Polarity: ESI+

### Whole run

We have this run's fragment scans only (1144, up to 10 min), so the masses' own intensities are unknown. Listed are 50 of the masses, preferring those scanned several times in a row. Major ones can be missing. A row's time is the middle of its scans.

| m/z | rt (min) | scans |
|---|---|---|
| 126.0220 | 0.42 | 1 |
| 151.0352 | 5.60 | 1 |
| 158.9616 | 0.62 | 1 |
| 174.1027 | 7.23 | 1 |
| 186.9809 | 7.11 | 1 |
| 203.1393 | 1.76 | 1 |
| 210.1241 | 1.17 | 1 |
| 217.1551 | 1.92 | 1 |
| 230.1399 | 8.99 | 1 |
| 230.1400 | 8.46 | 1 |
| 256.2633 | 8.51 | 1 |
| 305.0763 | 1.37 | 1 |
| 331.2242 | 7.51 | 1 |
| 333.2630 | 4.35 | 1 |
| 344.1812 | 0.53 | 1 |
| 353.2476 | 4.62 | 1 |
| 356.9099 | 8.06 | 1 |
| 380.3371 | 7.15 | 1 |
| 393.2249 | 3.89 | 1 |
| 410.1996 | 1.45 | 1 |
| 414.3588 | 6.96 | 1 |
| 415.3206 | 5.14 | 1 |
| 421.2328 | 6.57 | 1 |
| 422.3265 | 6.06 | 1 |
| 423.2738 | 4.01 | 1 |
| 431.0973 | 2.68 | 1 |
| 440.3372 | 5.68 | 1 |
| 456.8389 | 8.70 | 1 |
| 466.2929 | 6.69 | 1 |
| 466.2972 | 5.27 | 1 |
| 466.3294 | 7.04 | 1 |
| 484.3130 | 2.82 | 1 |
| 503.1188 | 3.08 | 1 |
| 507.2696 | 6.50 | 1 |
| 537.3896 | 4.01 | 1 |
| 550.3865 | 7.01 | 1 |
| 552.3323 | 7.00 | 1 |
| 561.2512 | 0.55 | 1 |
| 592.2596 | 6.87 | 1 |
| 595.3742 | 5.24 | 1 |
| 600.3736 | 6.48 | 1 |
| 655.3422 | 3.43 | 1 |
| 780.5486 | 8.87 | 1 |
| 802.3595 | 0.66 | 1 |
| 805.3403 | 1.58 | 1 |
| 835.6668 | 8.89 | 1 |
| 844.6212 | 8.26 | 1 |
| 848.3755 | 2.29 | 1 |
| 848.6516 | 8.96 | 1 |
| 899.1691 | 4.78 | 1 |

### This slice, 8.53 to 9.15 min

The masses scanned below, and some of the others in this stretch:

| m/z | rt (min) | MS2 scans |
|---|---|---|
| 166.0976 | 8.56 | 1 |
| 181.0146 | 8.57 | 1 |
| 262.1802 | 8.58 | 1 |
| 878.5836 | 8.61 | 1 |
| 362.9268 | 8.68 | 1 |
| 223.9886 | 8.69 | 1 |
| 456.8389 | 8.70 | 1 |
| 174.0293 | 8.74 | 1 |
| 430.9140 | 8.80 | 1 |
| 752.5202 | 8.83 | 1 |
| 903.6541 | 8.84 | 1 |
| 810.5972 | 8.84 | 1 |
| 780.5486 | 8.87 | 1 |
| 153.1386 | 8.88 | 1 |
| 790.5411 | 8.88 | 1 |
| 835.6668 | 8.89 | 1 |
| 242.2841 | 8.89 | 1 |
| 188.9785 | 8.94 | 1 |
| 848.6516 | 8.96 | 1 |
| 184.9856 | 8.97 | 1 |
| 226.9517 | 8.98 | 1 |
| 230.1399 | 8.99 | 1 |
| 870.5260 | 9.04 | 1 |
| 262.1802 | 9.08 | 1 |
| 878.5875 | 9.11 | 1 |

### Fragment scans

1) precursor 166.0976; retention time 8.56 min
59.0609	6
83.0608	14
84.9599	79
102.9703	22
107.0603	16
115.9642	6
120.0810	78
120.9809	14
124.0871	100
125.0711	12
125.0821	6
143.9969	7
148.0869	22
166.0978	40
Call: Likely formula C8H11N3O ([M+H]+, ion C8H12N3O+).

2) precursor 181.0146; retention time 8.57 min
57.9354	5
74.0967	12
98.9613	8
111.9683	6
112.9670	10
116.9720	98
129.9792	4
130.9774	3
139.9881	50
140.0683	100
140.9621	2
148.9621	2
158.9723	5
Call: Reads as inorganic or metal-containing ion.

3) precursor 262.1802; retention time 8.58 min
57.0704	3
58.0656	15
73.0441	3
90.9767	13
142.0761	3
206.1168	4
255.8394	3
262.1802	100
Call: Ion formula C16H24NO2+; adduct and structure open. This scan alone may not settle the call.

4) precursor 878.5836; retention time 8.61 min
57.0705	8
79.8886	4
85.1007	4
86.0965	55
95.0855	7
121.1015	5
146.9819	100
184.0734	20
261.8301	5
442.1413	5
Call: Ion formula probably C47H86NNaO10P+. Another ion of the same compound would help confirm this.
Assigned peaks:
- m/z 57.0705 C4H9+
- m/z 86.0965 C5H12N+
- m/z 95.0855 C7H11+
- m/z 121.1015 C9H13+
- m/z 146.9819 C2H5NaO4P+

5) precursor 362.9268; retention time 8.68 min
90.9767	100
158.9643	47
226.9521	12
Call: Reads as salt cluster ion.

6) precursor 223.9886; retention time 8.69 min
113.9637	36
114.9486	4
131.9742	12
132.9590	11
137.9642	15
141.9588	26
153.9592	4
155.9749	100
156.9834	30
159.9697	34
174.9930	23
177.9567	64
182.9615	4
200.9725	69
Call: Reads as inorganic or metal-containing ion.

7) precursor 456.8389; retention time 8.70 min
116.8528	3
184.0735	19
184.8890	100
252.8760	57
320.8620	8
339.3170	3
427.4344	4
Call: Reads as inorganic or metal-containing ion.

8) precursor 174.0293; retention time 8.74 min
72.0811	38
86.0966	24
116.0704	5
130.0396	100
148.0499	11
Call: Mass differences fit CO2 to 130.0396. Low-mass fragments fit 130.0396 C7H4N3+.

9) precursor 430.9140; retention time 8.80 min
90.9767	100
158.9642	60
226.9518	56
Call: Reads as salt cluster ion.

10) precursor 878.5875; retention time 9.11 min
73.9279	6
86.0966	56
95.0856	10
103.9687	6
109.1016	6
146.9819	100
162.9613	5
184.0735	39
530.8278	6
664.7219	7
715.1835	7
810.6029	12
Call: Ion formula probably C47H86NNaO10P+. Another ion of the same compound would help confirm this.
Assigned peaks:
- m/z 86.0966 C5H12N+
- m/z 95.0856 C7H11+
- m/z 109.1016 C8H13+
- m/z 146.9819 C2H5NaO4P+

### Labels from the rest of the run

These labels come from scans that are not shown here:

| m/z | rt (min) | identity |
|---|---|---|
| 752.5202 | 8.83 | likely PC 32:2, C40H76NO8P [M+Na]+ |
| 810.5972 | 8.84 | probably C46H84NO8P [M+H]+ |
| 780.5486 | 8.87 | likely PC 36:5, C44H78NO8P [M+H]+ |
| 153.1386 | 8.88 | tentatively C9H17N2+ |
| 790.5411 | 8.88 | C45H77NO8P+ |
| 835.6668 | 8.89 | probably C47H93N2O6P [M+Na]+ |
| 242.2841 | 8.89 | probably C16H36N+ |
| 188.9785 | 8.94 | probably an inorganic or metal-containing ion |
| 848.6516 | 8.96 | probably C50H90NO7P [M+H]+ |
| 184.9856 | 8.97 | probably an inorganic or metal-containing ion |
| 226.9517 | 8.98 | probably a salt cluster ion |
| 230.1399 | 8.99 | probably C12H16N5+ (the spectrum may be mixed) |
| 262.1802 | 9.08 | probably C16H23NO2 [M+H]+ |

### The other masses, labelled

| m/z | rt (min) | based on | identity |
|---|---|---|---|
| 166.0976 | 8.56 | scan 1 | probably C8H11N3O [M+H]+ |
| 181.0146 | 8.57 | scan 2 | probably an inorganic or metal-containing ion |
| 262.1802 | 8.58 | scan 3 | probably C16H24NO2+ |
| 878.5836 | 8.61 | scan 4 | tentatively C47H86NNaO10P+ |
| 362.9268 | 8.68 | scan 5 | probably a salt cluster ion |
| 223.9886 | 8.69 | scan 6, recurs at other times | probably an inorganic or metal-containing ion (perhaps background, or a peak's tail) |
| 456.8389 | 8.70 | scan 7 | probably an inorganic or metal-containing ion |
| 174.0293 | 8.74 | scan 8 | unlabelled |
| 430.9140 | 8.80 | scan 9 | probably a salt cluster ion |
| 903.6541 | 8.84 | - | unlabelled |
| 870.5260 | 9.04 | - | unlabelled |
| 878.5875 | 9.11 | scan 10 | tentatively C47H86NNaO10P+ |